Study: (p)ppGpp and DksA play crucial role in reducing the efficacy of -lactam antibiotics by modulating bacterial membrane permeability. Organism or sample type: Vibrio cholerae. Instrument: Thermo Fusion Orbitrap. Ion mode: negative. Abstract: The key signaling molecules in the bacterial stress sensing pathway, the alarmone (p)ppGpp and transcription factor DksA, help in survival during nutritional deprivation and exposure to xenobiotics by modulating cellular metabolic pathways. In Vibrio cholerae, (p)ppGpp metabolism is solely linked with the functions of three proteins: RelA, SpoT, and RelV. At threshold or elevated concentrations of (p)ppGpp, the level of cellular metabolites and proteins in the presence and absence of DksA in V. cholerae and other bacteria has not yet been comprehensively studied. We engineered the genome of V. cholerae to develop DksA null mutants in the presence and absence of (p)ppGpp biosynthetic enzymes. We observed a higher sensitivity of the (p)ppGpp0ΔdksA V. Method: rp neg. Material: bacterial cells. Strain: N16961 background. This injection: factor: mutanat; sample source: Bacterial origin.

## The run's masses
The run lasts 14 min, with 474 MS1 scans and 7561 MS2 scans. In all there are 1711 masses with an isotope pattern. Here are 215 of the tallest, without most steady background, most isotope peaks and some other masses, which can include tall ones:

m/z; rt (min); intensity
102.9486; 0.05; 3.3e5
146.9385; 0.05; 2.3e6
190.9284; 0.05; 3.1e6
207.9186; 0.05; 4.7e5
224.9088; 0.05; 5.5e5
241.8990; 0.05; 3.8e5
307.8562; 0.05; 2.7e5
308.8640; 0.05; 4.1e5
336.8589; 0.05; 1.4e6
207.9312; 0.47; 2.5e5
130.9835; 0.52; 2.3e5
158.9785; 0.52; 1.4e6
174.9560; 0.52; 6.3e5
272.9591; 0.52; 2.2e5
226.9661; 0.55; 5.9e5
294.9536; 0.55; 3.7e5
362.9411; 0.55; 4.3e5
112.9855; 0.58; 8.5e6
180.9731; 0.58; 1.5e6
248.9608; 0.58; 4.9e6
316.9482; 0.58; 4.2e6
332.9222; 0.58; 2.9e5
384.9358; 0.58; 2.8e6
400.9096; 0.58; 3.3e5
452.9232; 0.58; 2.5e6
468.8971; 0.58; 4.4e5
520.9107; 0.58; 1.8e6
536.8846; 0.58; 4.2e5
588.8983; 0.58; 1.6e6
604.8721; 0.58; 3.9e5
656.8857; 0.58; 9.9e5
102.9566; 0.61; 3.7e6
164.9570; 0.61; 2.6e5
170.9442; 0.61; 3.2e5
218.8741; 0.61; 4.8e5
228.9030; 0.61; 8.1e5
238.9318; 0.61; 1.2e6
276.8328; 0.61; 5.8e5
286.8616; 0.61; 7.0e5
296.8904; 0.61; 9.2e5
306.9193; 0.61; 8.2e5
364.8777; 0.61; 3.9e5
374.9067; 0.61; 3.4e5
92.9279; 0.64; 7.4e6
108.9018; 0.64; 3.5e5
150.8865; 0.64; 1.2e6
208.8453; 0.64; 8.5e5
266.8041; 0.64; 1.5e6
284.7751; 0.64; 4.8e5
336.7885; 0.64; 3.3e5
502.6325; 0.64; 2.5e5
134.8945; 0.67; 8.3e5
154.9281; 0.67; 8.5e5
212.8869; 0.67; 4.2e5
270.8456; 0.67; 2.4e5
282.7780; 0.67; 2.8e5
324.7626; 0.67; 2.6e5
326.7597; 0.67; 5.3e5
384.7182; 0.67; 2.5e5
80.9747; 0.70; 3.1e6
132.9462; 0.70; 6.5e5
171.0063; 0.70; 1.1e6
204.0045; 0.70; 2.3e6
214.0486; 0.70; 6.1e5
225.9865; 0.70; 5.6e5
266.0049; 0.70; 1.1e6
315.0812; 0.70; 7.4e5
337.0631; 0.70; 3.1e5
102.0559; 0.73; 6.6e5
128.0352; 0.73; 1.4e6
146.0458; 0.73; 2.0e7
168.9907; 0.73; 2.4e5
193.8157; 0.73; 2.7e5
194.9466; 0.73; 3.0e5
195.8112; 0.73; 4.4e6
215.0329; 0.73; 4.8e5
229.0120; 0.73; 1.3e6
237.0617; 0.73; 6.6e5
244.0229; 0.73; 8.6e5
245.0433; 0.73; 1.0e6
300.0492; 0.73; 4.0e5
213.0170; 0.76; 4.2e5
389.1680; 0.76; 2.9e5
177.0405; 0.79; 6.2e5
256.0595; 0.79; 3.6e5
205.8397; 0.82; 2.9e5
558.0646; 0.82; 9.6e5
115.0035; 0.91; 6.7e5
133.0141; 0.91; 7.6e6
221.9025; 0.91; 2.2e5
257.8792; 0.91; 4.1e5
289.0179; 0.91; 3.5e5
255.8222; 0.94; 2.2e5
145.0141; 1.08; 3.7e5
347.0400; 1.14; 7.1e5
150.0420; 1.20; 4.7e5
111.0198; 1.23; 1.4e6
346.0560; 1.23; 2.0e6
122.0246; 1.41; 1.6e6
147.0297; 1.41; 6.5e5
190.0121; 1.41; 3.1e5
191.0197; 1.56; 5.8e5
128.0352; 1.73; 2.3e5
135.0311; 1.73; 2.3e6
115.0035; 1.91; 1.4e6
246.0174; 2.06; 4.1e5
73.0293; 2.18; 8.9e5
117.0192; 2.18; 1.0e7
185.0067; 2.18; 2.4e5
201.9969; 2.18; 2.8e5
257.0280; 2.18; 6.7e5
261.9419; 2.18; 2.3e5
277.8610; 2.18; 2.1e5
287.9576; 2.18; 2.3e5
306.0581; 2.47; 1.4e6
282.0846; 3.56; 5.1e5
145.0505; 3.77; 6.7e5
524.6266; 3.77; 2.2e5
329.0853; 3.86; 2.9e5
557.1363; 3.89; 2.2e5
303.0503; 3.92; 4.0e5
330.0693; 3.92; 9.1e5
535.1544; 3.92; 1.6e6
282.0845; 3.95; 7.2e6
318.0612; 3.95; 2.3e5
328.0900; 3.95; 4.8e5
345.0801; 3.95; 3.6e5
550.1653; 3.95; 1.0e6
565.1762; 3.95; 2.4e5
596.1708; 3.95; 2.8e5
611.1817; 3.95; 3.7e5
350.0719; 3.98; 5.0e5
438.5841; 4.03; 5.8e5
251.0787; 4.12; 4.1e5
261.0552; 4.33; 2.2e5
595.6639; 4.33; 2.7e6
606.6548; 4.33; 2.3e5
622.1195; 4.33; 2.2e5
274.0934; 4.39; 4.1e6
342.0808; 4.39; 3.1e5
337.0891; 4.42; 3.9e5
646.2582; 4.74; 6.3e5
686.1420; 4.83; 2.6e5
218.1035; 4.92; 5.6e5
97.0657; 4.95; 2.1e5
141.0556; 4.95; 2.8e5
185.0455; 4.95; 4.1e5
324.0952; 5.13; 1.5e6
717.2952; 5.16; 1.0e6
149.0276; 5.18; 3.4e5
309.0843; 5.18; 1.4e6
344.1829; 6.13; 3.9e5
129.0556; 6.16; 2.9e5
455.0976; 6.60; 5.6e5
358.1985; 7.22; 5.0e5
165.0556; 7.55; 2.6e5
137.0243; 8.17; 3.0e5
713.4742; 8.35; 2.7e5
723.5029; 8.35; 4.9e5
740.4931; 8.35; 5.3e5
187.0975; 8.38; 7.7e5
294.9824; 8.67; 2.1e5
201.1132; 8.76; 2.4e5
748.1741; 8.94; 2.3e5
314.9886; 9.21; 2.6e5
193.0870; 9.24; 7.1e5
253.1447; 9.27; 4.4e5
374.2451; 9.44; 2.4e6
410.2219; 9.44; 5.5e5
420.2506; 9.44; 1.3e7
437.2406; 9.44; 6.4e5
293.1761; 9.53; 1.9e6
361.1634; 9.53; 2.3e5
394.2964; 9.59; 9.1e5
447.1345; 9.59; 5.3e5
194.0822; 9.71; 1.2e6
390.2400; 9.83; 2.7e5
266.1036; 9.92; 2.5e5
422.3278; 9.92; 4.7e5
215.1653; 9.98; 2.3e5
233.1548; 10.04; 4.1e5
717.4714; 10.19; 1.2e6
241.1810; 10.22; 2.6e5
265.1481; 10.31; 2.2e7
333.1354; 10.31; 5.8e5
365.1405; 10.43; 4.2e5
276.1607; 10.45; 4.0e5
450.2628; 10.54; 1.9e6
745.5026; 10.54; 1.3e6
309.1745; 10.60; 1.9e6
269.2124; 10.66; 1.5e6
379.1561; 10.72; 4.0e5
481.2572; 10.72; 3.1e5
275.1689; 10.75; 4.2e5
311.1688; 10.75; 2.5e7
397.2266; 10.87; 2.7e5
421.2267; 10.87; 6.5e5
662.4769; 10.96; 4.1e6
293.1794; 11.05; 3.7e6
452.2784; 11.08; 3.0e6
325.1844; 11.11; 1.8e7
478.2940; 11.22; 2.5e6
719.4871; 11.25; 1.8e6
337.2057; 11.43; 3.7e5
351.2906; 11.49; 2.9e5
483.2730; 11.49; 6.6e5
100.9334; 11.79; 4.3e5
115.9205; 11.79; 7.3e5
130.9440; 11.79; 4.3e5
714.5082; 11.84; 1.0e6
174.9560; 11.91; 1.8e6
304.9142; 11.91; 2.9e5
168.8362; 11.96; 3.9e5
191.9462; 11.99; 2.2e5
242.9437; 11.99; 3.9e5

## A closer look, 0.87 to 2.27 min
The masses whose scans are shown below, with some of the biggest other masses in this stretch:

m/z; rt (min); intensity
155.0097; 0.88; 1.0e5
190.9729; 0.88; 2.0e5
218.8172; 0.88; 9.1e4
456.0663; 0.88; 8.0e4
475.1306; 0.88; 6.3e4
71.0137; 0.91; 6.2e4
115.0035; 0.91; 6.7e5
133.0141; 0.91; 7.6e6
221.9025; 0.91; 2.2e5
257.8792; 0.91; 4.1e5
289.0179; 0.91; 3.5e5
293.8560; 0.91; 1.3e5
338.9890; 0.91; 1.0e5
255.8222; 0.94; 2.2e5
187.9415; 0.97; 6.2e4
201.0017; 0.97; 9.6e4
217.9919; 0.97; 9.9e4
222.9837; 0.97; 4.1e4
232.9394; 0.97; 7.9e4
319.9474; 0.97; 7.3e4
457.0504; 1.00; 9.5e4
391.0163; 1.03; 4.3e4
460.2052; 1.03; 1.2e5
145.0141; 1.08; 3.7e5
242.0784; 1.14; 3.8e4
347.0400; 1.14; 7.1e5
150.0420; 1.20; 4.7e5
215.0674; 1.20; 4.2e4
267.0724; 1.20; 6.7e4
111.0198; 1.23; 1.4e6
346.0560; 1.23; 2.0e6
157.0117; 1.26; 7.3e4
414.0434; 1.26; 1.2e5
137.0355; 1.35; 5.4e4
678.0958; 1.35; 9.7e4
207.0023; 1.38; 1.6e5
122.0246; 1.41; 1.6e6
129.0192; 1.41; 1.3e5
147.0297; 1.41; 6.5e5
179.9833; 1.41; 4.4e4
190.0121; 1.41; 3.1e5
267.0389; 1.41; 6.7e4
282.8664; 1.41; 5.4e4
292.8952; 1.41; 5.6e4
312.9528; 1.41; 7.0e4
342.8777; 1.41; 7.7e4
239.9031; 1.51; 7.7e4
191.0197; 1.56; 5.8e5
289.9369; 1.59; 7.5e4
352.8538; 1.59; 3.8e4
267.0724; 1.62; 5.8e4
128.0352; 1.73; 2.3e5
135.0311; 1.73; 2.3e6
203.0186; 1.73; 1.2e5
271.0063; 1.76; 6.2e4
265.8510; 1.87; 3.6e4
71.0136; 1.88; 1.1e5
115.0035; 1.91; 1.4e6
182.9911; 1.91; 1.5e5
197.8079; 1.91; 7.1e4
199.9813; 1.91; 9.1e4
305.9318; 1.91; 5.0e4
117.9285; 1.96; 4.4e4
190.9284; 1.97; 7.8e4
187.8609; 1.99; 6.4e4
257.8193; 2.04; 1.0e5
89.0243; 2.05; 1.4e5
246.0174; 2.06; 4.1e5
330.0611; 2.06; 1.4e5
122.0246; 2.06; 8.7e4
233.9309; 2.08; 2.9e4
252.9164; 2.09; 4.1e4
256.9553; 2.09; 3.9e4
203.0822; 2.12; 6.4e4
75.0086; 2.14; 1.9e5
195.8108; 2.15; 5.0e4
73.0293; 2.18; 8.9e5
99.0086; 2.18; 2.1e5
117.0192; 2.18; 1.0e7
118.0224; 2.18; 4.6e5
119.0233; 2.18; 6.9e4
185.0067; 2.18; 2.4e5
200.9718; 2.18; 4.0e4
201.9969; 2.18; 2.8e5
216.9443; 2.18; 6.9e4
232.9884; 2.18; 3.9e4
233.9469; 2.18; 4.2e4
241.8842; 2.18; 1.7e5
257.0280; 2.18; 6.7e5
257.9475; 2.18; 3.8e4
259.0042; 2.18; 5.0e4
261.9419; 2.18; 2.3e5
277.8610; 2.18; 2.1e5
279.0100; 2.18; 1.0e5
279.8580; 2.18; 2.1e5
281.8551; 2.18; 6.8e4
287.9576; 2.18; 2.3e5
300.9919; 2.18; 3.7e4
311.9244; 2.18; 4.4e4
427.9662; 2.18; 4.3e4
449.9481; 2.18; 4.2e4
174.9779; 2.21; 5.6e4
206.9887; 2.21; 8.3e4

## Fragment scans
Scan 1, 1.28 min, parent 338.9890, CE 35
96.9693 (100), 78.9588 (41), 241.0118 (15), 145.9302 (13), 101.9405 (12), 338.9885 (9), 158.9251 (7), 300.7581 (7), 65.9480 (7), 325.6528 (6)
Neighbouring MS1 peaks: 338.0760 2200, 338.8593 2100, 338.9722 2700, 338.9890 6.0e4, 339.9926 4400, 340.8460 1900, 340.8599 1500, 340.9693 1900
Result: Best ion formula, uncertain: C6H13O12P2-. This spectrum alone may not be enough to confirm it. (p = 0.84).
Structure candidates, most likely first:
- 1,6-di-O-phosphono-fructose, O=C(COP(=O)(O)O)C(O)C(O)C(O)COP(=O)(O)O as [M-H]-: 0.27
- Dihydroxyacetone phosphate, O=C(CO)COP(=O)(O)O as [2M-H]-: 0.14
- Fosfructose, O=P(O)(O)OCC1OC(O)(COP(=O)(O)O)C(O)C1O as [M-H]-: 0.10
- not listed: 0.49
Annotated peaks:
- m/z 78.9588 O3P-
- m/z 96.9693 H2O4P-
- m/z 241.0118 C6H10O8P- (loss of H3PO4)
- m/z 338.9885 C6H13O12P2- precursor

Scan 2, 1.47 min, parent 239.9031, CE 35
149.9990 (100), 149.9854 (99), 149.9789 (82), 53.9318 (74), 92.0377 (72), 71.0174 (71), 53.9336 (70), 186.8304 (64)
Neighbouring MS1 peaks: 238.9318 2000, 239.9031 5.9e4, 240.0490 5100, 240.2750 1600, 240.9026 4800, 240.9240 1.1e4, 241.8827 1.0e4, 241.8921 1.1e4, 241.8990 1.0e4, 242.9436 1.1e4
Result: Likely inorganic or metal-containing ion. (p = 0.65)

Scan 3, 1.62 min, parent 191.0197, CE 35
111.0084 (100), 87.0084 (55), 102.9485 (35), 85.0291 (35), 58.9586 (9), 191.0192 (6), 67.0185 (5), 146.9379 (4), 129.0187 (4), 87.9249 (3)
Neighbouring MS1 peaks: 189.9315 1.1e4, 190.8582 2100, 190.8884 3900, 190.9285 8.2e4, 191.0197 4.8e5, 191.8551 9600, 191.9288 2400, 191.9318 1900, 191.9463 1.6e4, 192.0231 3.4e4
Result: Putatively Citric acid (C6H8O7, [M-H]-): O=C(O)CC(O)(CC(=O)O)C(=O)O.
Annotated peaks:
- m/z 67.0185 C4H3O-
- m/z 85.0291 C4H5O2-
- m/z 87.0084 C3H3O3-
- m/z 111.0084 C5H3O3- (loss of CH4O4)
- m/z 129.0187 C5H5O4- (loss of CH2O3)
- m/z 191.0192 C6H7O7- precursor

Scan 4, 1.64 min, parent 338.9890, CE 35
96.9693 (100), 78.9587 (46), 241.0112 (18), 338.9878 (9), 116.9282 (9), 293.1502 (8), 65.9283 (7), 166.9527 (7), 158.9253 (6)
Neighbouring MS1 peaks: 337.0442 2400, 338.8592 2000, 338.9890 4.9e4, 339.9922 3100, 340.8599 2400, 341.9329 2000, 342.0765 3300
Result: C6H13O12P2-; most likely C6H14O12P2 as [M-H]-. No structure assigned. (p = 0.97). Class: Organooxygen compounds.
Annotated peaks:
- m/z 78.9587 O3P-
- m/z 96.9693 H2O4P-
- m/z 241.0112 C6H10O8P- (loss of H3PO4)
- m/z 338.9878 C6H13O12P2- precursor

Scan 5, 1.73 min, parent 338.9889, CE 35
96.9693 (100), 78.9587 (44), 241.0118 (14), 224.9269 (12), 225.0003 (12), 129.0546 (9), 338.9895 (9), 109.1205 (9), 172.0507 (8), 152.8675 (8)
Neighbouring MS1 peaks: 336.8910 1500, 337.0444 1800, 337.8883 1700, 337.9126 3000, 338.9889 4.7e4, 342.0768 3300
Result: C6H13O12P2-; most likely C6H14O12P2 as [M-H]-. No structure assigned. (p = 0.94). Class: Organooxygen compounds.
Annotated peaks:
- m/z 78.9587 O3P-
- m/z 96.9693 H2O4P-
- m/z 129.0546 C6H9O3-
- m/z 241.0118 C6H10O8P- (loss of H3PO4)
- m/z 338.9895 C6H13O12P2- precursor

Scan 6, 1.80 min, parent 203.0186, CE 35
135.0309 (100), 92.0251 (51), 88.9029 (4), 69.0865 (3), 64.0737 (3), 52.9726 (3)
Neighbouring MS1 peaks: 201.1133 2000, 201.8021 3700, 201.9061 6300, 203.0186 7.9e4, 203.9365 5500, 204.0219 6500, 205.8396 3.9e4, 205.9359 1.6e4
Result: C6H4N4NaO3-; most likely C5H4N4O as [M-H+HCOONa]-. No structure assigned. Another ion of the same compound would help confirm this. (p = 0.93).
Annotated peaks:
- m/z 92.0251 C4H2N3-
- m/z 135.0309 C5H3N4O- (loss of CHNaO2)

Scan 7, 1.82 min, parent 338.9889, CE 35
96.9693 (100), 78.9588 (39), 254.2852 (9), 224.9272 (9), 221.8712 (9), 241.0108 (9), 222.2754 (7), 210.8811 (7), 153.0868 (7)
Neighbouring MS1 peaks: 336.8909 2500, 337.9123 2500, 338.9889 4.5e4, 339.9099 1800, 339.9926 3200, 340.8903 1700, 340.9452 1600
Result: C6H13O12P2-; most likely C6H14O12P2 as [M-H]-. No structure assigned. (p = 0.96).
Annotated peaks:
- m/z 78.9588 O3P-
- m/z 96.9693 H2O4P-
- m/z 241.0108 C6H10O8P- (loss of H3PO4)

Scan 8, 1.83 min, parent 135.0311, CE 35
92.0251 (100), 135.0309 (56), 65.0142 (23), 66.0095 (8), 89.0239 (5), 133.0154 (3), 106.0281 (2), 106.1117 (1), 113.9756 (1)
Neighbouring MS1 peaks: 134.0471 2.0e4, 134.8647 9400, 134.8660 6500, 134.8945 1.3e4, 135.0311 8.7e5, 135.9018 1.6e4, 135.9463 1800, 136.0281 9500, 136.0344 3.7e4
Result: Comes out with scan 6, and together they fit one molecule, C5H4N4O, as [M-H+HCOONa]- there and [M-H]- here. So this ion is probably C5H3N4O-.
Annotated peaks:
- m/z 65.0142 C3HN2- (loss of C2H2N2O)
- m/z 92.0251 C4H2N3- (loss of HNCO)
- m/z 135.0309 C5H3N4O- precursor

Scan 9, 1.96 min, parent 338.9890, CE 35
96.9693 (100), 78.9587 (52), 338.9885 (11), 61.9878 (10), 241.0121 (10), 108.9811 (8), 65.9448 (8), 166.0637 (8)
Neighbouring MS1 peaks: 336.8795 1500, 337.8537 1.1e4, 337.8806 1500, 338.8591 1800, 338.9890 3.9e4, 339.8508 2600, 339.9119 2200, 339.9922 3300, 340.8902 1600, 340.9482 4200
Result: C6H13O12P2-; most likely C6H14O12P2 as [M-H]-. No structure assigned. (p = 0.97).
Annotated peaks:
- m/z 78.9587 O3P-
- m/z 96.9693 H2O4P-
- m/z 241.0121 C6H10O8P- (loss of H3PO4)
- m/z 338.9885 C6H13O12P2- precursor

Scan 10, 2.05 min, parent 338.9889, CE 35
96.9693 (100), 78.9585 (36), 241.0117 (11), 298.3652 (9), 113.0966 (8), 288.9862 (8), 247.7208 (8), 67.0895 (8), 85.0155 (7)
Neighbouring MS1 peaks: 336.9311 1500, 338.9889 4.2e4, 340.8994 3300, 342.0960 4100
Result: C6H13O12P2-; most likely C6H14O12P2 as [M-H]-. No structure assigned. (p = 0.96). Class: Organooxygen compounds.
Annotated peaks:
- m/z 78.9585 O3P-
- m/z 96.9693 H2O4P-
- m/z 241.0117 C6H10O8P- (loss of H3PO4)

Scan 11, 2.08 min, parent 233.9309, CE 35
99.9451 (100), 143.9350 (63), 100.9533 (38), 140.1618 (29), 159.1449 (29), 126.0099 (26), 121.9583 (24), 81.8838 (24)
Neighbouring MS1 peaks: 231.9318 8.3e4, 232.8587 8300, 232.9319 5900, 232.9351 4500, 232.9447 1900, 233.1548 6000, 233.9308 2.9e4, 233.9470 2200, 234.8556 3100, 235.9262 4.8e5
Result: Likely inorganic or metal-containing ion. (p = 0.80)

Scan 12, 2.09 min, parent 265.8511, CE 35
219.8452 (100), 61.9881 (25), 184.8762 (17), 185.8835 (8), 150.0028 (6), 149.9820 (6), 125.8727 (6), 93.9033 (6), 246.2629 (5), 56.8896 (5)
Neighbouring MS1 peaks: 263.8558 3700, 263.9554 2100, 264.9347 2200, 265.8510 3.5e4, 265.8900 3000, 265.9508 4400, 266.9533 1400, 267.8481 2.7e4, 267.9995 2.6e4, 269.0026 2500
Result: Likely inorganic or metal-containing ion. (p = 0.80)

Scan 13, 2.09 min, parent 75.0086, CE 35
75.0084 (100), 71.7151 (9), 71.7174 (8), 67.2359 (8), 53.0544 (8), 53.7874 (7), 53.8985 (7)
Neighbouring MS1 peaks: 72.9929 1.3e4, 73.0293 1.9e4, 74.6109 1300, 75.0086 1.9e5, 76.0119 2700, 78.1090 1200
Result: Ion formula C2H3O3-; adduct and structure open. A better scan would help confirm this.

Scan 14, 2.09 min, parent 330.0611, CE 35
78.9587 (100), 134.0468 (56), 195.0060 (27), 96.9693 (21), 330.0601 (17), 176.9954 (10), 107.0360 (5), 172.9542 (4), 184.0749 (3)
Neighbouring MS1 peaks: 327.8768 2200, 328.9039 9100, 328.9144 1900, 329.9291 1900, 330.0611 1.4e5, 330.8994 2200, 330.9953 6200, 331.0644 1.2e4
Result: Putatively Deoxyadenosine monophosphate (C10H14N5O6P, [M-H]-): Nc1ncnc2c1ncn2C1CC(O)C(COP(=O)(O)O)O1. (Nucleosides, nucleotides, and analogues > Purine nucleotides).
Annotated peaks:
- m/z 78.9587 O3P- metaphosphate
- m/z 96.9693 H2O4P- dihydrogen phosphate
- m/z 107.0360 C4H3N4-
- m/z 134.0468 C5H4N5- deprotonated adenine
- m/z 176.9954 C5H6O5P-
- m/z 195.0060 C5H8O6P-
- m/z 330.0601 C10H13N5O6P- precursor

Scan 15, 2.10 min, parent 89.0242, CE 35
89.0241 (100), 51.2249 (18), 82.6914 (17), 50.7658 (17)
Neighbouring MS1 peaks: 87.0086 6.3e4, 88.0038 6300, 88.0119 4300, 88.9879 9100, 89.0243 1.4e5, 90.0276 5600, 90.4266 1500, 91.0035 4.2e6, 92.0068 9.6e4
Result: Ion formula C3H5O3-; adduct and structure open. A better scan would help confirm this.

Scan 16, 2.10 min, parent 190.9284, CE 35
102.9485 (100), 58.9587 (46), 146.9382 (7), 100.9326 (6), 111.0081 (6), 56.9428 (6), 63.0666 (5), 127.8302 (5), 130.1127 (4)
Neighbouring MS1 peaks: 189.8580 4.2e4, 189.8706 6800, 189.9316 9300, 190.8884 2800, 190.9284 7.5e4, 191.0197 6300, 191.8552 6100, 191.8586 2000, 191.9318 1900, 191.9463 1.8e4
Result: Likely inorganic or metal-containing ion. (p = 0.80)

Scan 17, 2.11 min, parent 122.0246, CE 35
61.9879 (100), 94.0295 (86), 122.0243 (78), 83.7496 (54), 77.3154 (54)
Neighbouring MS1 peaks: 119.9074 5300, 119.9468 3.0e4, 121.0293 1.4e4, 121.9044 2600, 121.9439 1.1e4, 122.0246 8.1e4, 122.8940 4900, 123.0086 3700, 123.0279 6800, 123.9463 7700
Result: Best ion formula, uncertain: C6H4NO2-. Some main peaks are unassigned, so the spectrum may be mixed.

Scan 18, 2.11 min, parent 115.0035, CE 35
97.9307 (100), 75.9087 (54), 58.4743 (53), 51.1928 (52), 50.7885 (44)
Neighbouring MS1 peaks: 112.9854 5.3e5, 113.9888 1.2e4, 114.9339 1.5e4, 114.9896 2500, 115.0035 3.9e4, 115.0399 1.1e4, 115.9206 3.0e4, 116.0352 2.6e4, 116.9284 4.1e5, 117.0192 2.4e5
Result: Ion formula C4H3O4-; adduct and structure open. A better scan would help confirm this. Some main peaks are unassigned, so the spectrum may be mixed.

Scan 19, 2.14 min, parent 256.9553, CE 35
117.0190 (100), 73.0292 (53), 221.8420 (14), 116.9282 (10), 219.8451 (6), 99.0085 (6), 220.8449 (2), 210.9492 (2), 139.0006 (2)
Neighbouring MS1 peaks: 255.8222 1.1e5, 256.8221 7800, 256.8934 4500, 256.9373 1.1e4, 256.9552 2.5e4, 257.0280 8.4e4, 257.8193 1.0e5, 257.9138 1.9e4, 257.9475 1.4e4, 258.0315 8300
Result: Likely inorganic or metal-containing ion. A better scan would help confirm this. (p = 0.78) The spectrum may be mixed.

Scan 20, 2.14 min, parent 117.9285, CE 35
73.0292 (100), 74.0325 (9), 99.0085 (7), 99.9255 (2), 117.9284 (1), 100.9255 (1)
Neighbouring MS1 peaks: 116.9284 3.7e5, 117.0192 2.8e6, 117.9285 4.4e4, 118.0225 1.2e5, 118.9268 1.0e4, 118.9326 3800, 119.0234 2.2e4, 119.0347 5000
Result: Likely inorganic or metal-containing ion. A better scan would help confirm this. (p = 0.78) The spectrum may be mixed.

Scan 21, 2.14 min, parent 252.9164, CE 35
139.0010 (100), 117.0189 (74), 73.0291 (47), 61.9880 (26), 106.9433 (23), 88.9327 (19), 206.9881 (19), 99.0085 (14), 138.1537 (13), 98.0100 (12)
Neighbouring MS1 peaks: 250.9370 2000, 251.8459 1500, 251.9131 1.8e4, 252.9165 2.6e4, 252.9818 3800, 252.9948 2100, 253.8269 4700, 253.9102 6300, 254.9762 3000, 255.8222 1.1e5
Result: Likely inorganic or metal-containing ion. A better scan would help confirm this. (p = 0.78)

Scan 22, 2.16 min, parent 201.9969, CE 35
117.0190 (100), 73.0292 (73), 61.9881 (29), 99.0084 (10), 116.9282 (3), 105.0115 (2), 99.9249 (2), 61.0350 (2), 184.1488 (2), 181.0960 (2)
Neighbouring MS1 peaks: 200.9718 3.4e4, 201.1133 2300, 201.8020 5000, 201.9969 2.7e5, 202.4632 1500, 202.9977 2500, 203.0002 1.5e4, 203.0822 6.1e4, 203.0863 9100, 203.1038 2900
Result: No annotation.

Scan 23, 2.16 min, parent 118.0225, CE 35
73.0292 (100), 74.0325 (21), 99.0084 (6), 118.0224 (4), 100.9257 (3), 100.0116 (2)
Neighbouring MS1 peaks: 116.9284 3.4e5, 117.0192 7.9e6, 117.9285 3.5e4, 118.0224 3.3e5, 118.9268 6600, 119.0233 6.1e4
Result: No confident match or formula.

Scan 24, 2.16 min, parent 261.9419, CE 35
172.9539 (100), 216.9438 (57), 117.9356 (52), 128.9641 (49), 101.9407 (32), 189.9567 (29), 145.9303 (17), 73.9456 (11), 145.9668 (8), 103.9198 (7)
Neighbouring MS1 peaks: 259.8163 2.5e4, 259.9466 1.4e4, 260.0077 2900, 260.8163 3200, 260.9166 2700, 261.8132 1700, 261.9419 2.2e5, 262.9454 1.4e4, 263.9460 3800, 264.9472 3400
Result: Likely inorganic or metal-containing ion. (p = 0.80)

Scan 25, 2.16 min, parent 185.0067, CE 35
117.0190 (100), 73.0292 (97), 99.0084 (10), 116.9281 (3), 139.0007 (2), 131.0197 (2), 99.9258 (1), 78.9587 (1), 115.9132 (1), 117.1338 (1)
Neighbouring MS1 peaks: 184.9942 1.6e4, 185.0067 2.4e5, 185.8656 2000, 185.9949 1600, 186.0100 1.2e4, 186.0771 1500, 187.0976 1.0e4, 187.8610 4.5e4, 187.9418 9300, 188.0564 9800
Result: Likely Succinic acid, O=C(O)CCC(=O)O (C4H6O4, [M-H+HCOONa]-). Another ion of the same compound would help confirm this. (p = 0.70).
Annotated peaks:
- m/z 73.0292 C3H5O2-
- m/z 99.0084 C4H3O3- (loss of CH3NaO3)
- m/z 117.0190 C4H5O4- (loss of CHNaO2)

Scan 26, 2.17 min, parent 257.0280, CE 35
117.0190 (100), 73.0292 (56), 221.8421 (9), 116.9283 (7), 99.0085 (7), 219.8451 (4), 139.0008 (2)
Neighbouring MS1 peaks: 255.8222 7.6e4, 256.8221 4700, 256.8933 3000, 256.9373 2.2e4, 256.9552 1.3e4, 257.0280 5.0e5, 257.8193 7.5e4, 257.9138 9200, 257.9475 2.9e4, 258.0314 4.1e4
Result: Likely inorganic or metal-containing ion. A better scan would help confirm this. (p = 0.78)

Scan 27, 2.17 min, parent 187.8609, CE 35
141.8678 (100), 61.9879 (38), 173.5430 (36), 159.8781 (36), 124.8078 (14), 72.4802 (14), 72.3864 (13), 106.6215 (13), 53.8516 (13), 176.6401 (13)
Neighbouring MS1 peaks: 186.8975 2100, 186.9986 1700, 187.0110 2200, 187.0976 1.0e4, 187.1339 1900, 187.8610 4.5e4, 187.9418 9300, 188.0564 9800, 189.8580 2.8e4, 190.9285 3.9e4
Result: Likely inorganic or metal-containing ion. A better scan would help confirm this. (p = 0.78)

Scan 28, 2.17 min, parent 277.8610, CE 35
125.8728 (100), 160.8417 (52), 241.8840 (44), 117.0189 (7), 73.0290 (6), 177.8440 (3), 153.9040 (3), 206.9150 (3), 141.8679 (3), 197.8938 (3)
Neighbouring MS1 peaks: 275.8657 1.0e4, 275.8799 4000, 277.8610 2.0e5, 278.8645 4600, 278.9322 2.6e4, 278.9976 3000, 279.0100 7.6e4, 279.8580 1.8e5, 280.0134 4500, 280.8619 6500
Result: Likely inorganic or metal-containing ion. (p = 0.80)

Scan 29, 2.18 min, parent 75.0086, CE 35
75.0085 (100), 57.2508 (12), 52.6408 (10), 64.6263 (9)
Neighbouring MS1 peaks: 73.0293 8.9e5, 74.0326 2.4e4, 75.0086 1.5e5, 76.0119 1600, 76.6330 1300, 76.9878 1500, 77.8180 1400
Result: Ion formula C2H3O3-; adduct and structure open. A better scan would help confirm this.

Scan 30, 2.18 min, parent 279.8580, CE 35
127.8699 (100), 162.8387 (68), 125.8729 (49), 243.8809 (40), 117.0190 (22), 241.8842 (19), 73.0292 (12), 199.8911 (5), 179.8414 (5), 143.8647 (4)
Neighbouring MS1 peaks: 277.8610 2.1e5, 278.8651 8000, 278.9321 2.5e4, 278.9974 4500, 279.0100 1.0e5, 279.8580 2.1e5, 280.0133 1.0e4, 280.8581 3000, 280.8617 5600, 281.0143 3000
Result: Likely inorganic or metal-containing ion. (p = 0.80)

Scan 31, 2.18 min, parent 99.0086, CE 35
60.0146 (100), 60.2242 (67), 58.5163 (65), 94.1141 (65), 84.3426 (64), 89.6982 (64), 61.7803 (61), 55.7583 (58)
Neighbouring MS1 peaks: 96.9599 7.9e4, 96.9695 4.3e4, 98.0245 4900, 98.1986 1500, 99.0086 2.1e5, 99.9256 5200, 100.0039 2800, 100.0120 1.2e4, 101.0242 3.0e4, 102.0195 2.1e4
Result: Elutes with scan 25, which has this ion among its fragments, so it may be a piece formed before the scan. Without that clue: Best ion formula, uncertain: C4H3O3-. Another ion of the same compound would help confirm this. Some main peaks are unassigned, so the spectrum may be mixed.

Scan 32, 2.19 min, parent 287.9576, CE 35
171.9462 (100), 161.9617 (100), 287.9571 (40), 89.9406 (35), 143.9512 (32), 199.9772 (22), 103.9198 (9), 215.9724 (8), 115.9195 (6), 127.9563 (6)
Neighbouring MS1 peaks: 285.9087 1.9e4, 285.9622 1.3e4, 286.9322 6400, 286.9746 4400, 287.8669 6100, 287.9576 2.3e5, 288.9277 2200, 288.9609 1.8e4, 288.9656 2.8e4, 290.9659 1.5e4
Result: Likely inorganic or metal-containing ion. (p = 0.80)

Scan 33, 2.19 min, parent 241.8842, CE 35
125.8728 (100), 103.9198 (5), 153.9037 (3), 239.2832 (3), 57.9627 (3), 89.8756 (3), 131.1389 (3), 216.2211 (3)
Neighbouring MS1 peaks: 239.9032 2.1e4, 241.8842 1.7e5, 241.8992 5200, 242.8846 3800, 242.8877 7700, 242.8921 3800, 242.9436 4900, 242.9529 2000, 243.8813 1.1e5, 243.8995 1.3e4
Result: Likely inorganic or metal-containing ion. A better scan would help confirm this. (p = 0.78)

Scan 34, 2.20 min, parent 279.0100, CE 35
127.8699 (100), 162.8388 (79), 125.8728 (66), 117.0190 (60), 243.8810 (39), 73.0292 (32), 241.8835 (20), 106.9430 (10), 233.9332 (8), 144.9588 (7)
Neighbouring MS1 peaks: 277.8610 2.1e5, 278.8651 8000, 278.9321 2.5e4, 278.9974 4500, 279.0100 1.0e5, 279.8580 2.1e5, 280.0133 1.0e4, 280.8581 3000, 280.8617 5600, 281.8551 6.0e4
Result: Likely inorganic or metal-containing ion. (p = 0.80)

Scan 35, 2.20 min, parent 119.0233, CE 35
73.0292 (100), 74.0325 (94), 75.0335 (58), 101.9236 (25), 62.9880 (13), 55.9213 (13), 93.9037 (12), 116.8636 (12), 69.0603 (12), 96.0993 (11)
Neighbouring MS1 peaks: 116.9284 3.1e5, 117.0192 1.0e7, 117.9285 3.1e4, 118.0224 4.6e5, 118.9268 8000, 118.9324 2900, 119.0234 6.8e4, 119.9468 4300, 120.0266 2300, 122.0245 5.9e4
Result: Mass differences fit CO2 to 75.0335.

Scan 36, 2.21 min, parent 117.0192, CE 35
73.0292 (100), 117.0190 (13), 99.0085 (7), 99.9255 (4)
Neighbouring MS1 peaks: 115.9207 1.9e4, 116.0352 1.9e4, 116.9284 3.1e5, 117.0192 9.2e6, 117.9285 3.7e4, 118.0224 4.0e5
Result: Comes out with scan 25, and together they fit one molecule, C4H6O4, as [M-H+HCOONa]- there and [M-H]- here. Likely Succinic acid, O=C(O)CCC(=O)O (C4H6O4, [M-H]-). (p = 0.72).
Structure candidates for C4H6O4 [M-H]-, most likely first:
- Succinic acid, O=C(O)CCC(=O)O: 0.72
- not listed: 0.28
Annotated peaks:
- m/z 73.0292 C3H5O2- (loss of CO2)
- m/z 99.0085 C4H3O3- (loss of H2O)
- m/z 117.0190 C4H5O4- precursor

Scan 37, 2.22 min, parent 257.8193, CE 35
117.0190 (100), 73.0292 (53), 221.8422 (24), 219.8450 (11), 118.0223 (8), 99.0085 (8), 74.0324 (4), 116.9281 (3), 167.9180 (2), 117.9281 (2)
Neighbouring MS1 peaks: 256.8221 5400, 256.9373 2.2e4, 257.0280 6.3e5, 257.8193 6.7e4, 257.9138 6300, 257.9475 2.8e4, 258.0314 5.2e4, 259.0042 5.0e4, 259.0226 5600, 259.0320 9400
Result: Likely inorganic or metal-containing ion. A better scan would help confirm this. (p = 0.78) The spectrum may be mixed.

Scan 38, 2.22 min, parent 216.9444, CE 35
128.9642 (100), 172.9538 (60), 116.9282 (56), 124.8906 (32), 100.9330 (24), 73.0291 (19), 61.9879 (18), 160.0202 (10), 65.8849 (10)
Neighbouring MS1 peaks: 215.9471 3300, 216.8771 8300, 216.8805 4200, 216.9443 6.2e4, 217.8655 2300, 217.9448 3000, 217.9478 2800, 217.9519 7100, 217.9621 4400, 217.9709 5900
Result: Likely inorganic or metal-containing ion. (p = 0.80)

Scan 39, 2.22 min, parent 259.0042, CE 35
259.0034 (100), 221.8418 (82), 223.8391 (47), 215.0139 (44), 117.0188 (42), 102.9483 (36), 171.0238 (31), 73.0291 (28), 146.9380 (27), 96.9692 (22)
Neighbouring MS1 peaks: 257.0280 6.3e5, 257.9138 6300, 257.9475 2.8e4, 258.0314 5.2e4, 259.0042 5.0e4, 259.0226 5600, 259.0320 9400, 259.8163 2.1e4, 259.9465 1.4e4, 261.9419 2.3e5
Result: Mass differences fit CO2 to 215.0139.

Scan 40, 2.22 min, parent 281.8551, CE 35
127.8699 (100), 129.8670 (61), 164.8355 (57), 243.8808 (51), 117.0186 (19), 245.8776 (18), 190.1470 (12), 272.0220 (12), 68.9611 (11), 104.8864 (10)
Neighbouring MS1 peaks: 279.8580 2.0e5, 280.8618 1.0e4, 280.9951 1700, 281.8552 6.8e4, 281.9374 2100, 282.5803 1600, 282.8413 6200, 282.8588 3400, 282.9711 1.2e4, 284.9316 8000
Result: Likely inorganic or metal-containing ion. (p = 0.80)

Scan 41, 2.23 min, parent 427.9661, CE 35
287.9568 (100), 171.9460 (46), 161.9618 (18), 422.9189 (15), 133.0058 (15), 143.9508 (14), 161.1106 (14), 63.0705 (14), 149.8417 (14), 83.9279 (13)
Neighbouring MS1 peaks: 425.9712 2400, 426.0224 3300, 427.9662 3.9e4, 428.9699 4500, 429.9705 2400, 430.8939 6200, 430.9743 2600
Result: Likely inorganic or metal-containing ion. (p = 0.80)

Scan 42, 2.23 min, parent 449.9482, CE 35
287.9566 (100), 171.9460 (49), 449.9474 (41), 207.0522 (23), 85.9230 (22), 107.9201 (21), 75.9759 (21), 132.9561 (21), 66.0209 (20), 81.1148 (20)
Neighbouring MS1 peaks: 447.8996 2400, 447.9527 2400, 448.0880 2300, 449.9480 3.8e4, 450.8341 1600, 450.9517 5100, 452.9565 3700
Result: Likely inorganic or metal-containing ion. (p = 0.65)

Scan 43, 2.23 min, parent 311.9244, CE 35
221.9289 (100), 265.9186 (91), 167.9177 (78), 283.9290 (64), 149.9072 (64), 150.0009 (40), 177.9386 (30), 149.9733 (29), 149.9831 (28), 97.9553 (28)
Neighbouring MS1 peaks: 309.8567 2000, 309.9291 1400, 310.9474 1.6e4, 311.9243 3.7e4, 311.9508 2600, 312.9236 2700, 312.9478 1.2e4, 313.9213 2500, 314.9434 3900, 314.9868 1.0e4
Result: Likely inorganic or metal-containing ion. (p = 0.80)

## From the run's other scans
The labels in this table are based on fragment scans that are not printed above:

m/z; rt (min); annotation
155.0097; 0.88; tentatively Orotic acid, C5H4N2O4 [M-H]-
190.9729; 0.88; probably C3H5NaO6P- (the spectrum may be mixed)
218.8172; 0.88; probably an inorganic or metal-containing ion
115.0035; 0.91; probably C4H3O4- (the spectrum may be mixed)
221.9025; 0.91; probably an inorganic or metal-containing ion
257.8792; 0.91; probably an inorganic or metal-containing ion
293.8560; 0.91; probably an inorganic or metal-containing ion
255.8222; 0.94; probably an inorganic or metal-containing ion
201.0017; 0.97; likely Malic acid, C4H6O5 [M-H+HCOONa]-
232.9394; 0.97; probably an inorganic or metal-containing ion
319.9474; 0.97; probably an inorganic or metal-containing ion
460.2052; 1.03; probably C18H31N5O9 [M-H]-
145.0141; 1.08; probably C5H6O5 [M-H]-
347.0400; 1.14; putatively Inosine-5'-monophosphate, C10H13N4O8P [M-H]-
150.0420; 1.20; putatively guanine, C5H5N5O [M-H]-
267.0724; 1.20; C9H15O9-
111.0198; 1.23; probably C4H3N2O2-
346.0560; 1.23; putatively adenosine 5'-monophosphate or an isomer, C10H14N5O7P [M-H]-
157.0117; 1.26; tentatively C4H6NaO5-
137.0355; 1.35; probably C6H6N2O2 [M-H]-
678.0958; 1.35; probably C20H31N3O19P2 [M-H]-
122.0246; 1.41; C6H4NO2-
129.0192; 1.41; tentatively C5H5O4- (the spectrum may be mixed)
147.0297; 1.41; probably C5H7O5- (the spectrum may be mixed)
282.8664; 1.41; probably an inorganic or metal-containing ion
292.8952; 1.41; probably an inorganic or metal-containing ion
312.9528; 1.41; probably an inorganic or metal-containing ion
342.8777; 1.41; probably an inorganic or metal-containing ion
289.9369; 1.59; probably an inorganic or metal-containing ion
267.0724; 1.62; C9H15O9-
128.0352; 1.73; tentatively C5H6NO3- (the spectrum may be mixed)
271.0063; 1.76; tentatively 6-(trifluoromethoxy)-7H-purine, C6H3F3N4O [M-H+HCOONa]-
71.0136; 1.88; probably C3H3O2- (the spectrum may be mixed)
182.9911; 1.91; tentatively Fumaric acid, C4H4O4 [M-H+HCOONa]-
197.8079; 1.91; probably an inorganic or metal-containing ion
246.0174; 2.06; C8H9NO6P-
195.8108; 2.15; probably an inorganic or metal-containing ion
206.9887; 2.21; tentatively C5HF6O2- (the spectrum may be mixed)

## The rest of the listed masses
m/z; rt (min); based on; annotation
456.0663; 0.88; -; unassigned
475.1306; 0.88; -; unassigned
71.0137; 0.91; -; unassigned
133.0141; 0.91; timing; probably [M-H]- of the molecule that gives 201.0017 (likely Malic acid)
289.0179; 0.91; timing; probably [2M+Na-2H]- of the molecule that gives 201.0017 (likely Malic acid)
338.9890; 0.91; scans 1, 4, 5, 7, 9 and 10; probably C6H14O12P2 [M-H]-
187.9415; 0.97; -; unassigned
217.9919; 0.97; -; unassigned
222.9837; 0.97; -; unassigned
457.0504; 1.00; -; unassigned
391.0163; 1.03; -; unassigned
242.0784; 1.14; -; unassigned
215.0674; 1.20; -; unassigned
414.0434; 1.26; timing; probably [M-H+HCOONa]- of the molecule that gives 346.0560 (putatively adenosine 5'-monophosphate or an isomer)
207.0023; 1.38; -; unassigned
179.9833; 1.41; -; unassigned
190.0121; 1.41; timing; probably [M-H+HCOONa]- of the molecule that gives 122.0246 (C6H5NO2)
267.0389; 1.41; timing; probably [2M+Na-2H]- of the molecule that gives 122.0246 (C6H5NO2)
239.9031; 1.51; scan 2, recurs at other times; probably an inorganic or metal-containing ion (perhaps background, or a peak's tail)
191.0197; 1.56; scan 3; putatively Citric acid, C6H8O7 [M-H]-
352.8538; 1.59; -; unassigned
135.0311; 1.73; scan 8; C5H3N4O-
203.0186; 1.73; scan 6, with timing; probably C5H4N4O [M-H+HCOONa]-, though it may just be [M-H]- of the molecule that gives 271.0063 (tentatively 6-(trifluoromethoxy)-7H-purine)
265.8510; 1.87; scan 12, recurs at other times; probably an inorganic or metal-containing ion (perhaps background, or a peak's tail)
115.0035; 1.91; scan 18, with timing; probably [M-H]- of the molecule that gives 182.9911 (tentatively Fumaric acid)
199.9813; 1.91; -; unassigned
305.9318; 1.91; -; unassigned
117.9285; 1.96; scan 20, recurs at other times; probably an inorganic or metal-containing ion (perhaps background, or a peak's tail)
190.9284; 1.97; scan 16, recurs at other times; probably an inorganic or metal-containing ion (perhaps background, or a peak's tail)
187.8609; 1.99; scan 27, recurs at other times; probably an inorganic or metal-containing ion (perhaps background, or a peak's tail)
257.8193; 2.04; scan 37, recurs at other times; probably an inorganic or metal-containing ion (perhaps background, or a peak's tail)
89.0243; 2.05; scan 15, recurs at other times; probably C3H5O3- (perhaps background, or a peak's tail)
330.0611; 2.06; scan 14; putatively Deoxyadenosine monophosphate, C10H14N5O6P [M-H]-
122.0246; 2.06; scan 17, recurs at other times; tentatively C6H4NO2- (the spectrum may be mixed) (perhaps background, or a peak's tail)
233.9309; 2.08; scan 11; probably an inorganic or metal-containing ion
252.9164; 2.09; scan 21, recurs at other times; probably an inorganic or metal-containing ion (perhaps background, or a peak's tail)
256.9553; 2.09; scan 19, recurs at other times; probably an inorganic or metal-containing ion (perhaps background, or a peak's tail)
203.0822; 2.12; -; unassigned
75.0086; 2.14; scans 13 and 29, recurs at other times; probably C2H3O3- (perhaps background, or a peak's tail)
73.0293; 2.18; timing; probably an in-source fragment of the molecule that gives 117.0192 (likely Succinic acid)
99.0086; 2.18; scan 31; tentatively C4H3O3- (the spectrum may be mixed)
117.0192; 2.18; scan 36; likely Succinic acid, C4H6O4 [M-H]-
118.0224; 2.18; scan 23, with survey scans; probably an isotope peak of 117.0192
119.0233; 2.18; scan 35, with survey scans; probably an isotope peak of 117.0192
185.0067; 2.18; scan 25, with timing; probably [M-H+HCOONa]- of the molecule that gives 117.0192 (likely Succinic acid)
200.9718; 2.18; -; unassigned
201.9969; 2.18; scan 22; unassigned
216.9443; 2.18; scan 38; probably an inorganic or metal-containing ion
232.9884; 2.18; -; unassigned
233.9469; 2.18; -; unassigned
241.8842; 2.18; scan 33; probably an inorganic or metal-containing ion
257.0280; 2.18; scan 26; probably an inorganic or metal-containing ion
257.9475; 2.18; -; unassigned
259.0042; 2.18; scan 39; unassigned
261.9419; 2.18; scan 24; probably an inorganic or metal-containing ion
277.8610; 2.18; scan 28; probably an inorganic or metal-containing ion
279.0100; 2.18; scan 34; probably an inorganic or metal-containing ion
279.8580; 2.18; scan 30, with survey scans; probably an isotope peak of 277.8610
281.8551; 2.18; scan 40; probably an inorganic or metal-containing ion
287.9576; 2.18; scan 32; probably an inorganic or metal-containing ion
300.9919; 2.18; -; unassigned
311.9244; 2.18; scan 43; probably an inorganic or metal-containing ion
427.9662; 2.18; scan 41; probably an inorganic or metal-containing ion
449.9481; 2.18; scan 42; probably an inorganic or metal-containing ion
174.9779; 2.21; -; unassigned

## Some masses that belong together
- At 0.97 min, 3 masses probably come from one molecule, likely Malic acid (C4H6O5): 201.0017 [M-H+HCOONa]-, 133.0141 [M-H]- and 289.0179 [2M+Na-2H]-.
- At 1.23 min, 2 masses probably come from one molecule, putatively adenosine 5'-monophosphate or an isomer (C10H14N5O7P): 346.0560 [M-H]- and 414.0434 [M-H+HCOONa]-.
- At 1.41 min, 3 masses probably come from one molecule, C6H5NO2: 122.0246 [M-H]-, 190.0121 [M-H+HCOONa]- and 267.0389 [2M+Na-2H]-.
- At 1.91 min, 2 masses probably come from one molecule, tentatively Fumaric acid (C4H4O4): 182.9911 [M-H+HCOONa]- and 115.0035 [M-H]-.
- At 2.18 min, 3 masses probably come from one molecule, likely Succinic acid (C4H6O4): 117.0192 [M-H]-, 185.0067 [M-H+HCOONa]- and 73.0293 fragment.